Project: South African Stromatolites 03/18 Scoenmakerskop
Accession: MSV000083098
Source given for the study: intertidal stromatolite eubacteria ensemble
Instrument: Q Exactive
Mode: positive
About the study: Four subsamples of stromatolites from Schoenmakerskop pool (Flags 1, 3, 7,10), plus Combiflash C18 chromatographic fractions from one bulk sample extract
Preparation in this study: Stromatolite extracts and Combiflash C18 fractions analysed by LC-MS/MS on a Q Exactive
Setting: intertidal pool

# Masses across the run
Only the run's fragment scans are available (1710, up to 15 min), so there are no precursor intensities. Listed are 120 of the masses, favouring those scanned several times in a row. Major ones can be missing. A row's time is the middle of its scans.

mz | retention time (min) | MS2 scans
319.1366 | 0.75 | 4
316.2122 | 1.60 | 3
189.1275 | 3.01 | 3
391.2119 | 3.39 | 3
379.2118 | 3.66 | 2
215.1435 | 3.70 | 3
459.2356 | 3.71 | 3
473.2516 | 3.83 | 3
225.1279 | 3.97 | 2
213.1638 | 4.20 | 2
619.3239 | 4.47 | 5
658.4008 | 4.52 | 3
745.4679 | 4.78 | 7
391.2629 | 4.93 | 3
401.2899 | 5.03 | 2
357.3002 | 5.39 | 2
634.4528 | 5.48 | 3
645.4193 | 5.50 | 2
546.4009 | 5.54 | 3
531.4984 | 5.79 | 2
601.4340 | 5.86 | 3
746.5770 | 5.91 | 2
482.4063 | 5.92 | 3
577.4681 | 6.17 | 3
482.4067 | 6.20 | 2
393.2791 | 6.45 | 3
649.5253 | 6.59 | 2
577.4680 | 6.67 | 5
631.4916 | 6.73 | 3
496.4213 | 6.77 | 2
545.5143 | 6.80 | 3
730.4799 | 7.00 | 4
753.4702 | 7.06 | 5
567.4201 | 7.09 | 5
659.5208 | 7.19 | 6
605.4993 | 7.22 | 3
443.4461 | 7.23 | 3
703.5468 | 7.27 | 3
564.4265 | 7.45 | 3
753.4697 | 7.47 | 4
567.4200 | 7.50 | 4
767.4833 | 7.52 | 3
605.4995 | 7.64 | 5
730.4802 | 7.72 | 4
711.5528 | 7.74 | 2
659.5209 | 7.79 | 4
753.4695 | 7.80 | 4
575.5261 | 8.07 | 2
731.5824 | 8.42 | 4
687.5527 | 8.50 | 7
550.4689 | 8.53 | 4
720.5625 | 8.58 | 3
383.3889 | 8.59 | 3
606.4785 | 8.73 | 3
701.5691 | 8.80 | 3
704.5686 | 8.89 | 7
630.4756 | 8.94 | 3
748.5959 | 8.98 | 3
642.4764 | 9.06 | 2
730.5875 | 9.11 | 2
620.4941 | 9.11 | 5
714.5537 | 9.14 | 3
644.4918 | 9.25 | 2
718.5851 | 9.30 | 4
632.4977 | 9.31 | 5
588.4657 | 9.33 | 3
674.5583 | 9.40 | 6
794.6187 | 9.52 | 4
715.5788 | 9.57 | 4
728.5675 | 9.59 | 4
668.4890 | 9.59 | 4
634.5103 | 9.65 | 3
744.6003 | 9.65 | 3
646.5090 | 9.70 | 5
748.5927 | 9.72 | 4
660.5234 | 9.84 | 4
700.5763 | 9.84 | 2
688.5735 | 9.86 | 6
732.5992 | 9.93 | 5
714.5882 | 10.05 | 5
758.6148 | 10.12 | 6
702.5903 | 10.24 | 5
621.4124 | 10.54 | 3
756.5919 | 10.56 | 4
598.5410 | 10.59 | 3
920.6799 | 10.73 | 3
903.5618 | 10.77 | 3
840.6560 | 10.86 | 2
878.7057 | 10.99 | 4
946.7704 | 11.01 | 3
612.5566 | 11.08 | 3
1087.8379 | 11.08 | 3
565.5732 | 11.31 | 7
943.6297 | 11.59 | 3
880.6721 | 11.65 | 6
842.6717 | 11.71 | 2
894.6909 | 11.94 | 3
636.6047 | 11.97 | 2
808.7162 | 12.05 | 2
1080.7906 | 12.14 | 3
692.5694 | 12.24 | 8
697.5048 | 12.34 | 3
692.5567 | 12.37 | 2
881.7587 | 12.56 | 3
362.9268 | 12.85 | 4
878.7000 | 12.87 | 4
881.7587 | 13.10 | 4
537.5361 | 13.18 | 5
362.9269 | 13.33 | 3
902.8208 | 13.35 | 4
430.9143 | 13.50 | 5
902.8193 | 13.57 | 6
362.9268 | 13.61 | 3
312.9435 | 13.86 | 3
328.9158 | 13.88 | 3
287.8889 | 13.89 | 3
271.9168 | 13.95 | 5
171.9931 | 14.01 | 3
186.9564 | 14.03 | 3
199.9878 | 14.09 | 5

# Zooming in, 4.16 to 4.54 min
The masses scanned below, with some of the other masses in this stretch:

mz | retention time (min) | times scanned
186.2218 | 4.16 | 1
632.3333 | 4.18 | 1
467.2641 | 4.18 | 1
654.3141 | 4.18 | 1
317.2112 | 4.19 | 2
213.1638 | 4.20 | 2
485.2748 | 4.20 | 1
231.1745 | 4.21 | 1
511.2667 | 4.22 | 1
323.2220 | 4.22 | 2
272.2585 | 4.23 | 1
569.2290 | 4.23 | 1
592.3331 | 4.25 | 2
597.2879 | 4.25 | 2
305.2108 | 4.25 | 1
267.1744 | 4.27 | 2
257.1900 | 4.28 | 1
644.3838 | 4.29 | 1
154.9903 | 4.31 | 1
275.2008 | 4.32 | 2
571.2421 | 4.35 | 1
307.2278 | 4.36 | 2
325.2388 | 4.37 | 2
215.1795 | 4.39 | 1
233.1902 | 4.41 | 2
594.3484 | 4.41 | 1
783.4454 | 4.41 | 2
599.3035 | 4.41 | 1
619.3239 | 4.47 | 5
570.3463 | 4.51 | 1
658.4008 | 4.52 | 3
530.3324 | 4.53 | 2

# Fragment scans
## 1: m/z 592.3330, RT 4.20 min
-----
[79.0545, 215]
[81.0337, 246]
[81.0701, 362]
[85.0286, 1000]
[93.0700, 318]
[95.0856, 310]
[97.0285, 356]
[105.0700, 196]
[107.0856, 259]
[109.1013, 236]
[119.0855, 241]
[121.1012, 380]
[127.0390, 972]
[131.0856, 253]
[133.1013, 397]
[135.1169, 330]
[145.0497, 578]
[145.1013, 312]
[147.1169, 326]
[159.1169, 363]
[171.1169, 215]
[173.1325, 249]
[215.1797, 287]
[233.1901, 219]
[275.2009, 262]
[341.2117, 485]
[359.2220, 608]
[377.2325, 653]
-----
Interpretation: Likely formula C28H46O12 ([M+NH4]+, ion C28H50NO12+).

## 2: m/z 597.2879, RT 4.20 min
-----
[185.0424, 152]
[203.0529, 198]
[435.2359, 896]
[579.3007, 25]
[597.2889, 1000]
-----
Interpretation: Comes out with scan 1, and together they fit one molecule, C28H46O12, as [M+NH4]+ there and [M+Na]+ here. That would make the ion C28H46NaO12+.

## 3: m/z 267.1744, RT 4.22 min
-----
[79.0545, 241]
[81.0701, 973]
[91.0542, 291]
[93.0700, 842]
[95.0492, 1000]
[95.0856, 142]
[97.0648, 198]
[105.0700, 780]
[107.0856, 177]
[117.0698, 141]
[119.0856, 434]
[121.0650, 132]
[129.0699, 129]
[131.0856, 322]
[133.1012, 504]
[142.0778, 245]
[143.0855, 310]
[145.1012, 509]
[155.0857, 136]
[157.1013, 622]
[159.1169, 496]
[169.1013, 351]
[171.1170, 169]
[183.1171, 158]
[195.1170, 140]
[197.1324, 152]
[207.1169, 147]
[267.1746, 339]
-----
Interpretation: Ion formula C19H23O+; adduct and structure open. Likely class: Steroids and steroid derivatives.

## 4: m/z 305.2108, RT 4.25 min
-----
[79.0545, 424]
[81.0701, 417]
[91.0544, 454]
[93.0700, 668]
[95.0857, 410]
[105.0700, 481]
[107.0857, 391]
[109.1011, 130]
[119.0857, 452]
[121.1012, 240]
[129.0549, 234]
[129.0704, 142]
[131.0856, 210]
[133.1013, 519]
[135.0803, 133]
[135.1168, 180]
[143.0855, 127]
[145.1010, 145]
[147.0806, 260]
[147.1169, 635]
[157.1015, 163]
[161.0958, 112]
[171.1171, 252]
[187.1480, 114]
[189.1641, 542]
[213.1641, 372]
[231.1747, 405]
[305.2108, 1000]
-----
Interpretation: Fragments: 189.1641 C14H21+, 147.1169 C11H15+, 133.1013 C10H13+, 93.0700 C7H9+. Tentatively the lipid MG 16:4 (C19H30O4, [M+H-H2O]+).

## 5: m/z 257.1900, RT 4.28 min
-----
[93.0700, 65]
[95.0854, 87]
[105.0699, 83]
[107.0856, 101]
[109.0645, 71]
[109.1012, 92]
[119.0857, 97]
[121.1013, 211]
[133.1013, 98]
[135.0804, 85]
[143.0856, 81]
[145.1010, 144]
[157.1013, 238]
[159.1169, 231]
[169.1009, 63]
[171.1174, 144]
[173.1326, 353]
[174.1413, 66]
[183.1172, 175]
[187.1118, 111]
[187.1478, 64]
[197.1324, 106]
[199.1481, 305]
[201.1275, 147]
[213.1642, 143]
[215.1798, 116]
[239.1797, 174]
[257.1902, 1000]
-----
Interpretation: Ion formula C18H25O+; adduct and structure open. Likely class: Prenol lipids.

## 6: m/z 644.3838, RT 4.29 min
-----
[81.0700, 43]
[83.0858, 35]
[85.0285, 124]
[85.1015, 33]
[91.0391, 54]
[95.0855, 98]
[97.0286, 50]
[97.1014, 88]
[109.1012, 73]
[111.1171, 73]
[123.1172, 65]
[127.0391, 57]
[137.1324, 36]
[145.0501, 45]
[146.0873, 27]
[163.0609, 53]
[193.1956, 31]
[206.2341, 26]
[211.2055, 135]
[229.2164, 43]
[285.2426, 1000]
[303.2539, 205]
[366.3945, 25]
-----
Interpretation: Ion formula probably C29H58NO14+.

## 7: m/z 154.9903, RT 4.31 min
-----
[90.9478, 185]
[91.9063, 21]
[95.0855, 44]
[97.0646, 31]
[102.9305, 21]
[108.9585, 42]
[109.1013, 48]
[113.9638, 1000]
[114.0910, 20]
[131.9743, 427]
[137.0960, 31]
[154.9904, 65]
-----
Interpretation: Probably not a sample metabolite as such: iron adduct ion, FeC4H7N2O+.

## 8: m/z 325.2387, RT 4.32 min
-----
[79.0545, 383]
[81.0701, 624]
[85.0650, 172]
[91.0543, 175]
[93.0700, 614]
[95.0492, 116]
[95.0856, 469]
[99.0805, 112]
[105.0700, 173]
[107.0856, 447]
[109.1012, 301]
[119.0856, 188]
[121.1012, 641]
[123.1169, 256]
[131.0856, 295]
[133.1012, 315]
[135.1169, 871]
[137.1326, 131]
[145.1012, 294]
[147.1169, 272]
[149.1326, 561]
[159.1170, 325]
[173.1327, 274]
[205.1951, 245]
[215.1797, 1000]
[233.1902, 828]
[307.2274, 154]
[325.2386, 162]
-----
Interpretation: Assigned product ions: 233.1902 C16H25O+, 215.1797 C16H23+, 149.1326 C11H17+, 135.1169 C10H15+, 93.0700 C7H9+, 81.0701 C6H9+. Ion formula C19H33O4+; adduct and structure open.

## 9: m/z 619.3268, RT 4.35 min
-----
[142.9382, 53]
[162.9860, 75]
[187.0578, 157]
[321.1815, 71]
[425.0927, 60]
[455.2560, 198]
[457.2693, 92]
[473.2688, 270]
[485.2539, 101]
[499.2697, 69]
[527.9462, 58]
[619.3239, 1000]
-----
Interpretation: Likely formula C35H48O8 ([M+Na]+, ion C35H48NaO8+).

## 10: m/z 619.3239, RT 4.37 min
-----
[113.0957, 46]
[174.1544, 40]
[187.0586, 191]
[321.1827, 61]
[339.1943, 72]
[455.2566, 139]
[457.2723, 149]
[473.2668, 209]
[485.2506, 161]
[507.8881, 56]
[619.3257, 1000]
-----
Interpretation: Likely formula C35H48O8 ([M+Na]+, ion C35H48NaO8+).

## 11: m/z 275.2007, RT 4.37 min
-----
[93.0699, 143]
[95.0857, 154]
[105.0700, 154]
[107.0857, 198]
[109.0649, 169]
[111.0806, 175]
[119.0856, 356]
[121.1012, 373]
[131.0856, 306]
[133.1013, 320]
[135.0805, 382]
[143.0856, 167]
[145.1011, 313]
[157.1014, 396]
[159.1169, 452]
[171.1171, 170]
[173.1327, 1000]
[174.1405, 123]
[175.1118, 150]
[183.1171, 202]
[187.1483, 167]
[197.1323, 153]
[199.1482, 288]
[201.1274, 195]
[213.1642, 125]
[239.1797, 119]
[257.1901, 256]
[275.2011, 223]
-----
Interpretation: Ion formula C18H27O2+; adduct and structure open.

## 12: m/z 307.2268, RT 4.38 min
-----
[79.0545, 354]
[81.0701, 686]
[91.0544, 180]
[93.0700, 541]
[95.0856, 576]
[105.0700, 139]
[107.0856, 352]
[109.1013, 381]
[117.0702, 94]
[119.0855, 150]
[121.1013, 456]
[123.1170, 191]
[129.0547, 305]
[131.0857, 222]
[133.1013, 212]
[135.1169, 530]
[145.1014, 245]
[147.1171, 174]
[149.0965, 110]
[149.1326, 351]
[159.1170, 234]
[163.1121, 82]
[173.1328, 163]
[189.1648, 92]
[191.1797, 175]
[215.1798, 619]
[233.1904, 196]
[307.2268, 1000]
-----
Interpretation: Fragments: 215.1798 C16H23+, 95.0856 C7H11+, 93.0700 C7H9+, 81.0701 C6H9+. Ion formula C19H31O3+; adduct and structure open.

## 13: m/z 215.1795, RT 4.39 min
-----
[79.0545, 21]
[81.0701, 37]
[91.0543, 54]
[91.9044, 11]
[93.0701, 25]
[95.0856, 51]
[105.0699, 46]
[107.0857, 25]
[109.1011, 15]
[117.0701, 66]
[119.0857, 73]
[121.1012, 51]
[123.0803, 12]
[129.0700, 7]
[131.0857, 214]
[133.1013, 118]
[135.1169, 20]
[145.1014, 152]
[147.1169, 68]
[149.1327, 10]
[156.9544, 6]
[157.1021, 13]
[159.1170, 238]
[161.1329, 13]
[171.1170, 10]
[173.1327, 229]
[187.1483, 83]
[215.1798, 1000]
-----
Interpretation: Ion formula C16H23+; adduct and structure open. Possibly formed in the source.

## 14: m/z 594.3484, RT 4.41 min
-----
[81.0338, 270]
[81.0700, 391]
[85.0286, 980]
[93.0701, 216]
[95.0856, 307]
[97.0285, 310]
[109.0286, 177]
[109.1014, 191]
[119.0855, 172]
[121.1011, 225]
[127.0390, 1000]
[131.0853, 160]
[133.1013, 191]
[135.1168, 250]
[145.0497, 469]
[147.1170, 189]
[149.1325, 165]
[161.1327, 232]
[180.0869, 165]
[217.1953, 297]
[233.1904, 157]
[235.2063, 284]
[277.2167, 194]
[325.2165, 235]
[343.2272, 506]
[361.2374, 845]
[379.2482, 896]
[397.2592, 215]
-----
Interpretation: Likely formula C28H48O12 ([M+NH4]+, ion C28H52NO12+).

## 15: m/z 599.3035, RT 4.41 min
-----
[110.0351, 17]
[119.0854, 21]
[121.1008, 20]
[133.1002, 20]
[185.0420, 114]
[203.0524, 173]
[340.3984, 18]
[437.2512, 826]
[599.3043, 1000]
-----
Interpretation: Appears at about the same time as scan 14, and the two masses fit one molecule, C28H48O12, as [M+NH4]+ there and [M+Na]+ here. The ion is then C28H48NaO12+.
Structure candidates for C28H48O12 [M+Na]+, most likely first: CCCCCCCCCCCCCCCC(=O)OCC(O)C1OC(=O)C(OC2OC(CO)C(O)C(O)C2O)=C1O (18%) | CCCCCC=CCC=CCCCCCC(=O)OCC1OC(CO)(OC2OC(CO)C(O)C(O)C2O)C(O)C1O (8%) | CCCCCC=CCC=CCCCCCC(=O)OCC1OC(OC2(CO)OC(CO)C(O)C2O)C(O)C(O)C1O (in silico) (3%) | none of these (71%)

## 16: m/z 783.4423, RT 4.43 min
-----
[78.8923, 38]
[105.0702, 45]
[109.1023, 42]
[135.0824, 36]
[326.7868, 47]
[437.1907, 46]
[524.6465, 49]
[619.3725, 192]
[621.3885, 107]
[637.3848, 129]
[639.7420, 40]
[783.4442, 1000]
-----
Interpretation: Precursor loses C6H10O4 to 637.3848, C6H10O5 to 621.3885. Fragments with one fitting formula: 105.0702 C8H9+.

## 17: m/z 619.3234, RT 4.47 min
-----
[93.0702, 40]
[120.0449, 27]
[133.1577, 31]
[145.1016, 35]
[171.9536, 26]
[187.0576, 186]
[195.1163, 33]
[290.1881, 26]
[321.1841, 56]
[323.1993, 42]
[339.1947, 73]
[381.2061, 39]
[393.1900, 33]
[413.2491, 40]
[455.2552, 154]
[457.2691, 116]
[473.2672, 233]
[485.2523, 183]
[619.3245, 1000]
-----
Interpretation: Likely formula C35H48O8 ([M+Na]+, ion C35H48NaO8+).

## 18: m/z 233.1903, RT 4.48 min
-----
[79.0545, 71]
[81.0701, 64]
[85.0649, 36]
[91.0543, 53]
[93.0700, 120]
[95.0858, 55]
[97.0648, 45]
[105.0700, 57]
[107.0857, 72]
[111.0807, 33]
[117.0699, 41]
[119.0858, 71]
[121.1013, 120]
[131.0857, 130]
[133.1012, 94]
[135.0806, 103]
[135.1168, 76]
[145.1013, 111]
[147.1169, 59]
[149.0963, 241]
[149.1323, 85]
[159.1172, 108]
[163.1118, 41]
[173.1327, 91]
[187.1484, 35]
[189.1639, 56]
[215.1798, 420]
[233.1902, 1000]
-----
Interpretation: Assigned ions: 215.1798 C16H23+, 149.0963 C10H13O+, 131.0857 C10H11+, 93.0700 C7H9+. Ion formula C16H25O+; adduct and structure open. Possibly formed in the source.

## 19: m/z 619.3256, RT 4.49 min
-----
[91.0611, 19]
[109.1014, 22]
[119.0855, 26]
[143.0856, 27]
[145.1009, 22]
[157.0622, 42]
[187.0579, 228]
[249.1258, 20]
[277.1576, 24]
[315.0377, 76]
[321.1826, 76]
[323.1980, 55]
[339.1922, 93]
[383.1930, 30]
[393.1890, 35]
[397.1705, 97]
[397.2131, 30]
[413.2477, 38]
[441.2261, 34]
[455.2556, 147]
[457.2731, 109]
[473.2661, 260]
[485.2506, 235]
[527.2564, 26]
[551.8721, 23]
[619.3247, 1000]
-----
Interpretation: Likely formula C35H48O8 ([M+Na]+, ion C35H48NaO8+).

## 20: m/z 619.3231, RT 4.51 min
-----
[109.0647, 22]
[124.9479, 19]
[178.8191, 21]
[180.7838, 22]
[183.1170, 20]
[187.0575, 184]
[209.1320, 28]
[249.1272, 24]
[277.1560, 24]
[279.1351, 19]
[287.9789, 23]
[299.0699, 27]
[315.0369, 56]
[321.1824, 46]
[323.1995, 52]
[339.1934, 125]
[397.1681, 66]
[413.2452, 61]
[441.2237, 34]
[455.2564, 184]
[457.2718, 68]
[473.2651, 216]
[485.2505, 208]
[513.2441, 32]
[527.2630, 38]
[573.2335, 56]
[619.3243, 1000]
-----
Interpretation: Likely formula C35H48O8 ([M+Na]+, ion C35H48NaO8+).

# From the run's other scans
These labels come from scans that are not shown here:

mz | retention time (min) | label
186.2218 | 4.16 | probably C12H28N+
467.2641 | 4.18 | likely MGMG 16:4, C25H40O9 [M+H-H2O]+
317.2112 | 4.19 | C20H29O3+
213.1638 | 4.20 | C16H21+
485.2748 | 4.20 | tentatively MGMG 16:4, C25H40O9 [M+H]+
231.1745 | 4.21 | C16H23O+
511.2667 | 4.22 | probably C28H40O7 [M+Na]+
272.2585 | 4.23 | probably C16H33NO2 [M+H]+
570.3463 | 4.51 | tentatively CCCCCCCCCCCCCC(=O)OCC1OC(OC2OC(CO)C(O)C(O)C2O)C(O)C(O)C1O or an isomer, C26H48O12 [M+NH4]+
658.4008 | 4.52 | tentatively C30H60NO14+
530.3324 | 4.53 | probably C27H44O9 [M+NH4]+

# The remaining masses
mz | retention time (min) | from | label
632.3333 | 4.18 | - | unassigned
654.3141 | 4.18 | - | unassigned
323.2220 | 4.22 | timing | probably [M+H]+ of the molecule that gives 305.2108 (tentatively MG 16:4)
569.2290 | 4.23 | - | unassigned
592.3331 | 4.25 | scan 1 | probably C28H46O12 [M+NH4]+
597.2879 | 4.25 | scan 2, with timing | probably [M+Na]+ of the molecule that gives 592.3331 (C28H46O12)
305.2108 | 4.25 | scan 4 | tentatively MG 16:4, C19H30O4 [M+H-H2O]+
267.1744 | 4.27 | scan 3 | C19H23O+
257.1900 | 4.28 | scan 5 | C18H25O+
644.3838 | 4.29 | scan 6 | tentatively C29H58NO14+
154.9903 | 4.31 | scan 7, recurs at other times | probably an iron adduct ion (perhaps background, or a peak's tail)
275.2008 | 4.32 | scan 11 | C18H27O2+
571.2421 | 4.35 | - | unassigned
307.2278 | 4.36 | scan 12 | C19H31O3+
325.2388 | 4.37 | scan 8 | C19H33O4+
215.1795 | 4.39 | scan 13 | C16H23+
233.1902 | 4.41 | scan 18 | C16H25O+
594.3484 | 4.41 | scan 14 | probably C28H48O12 [M+NH4]+
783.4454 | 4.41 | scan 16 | unassigned
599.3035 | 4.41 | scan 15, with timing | probably [M+Na]+ of the molecule that gives 594.3484 (C28H48O12)
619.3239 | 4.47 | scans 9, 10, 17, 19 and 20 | probably C35H48O8 [M+Na]+

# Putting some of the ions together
- At 4.25 min, 2 masses probably come from one molecule, C28H46O12: 592.3331 [M+NH4]+ and 597.2879 [M+Na]+.
- At 4.25 min, 2 masses probably come from one molecule, tentatively MG 16:4 (C19H30O4): 305.2108 [M+H-H2O]+ and 323.2220 [M+H]+.
- At 4.41 min, 2 masses probably come from one molecule, C28H48O12: 594.3484 [M+NH4]+ and 599.3035 [M+Na]+.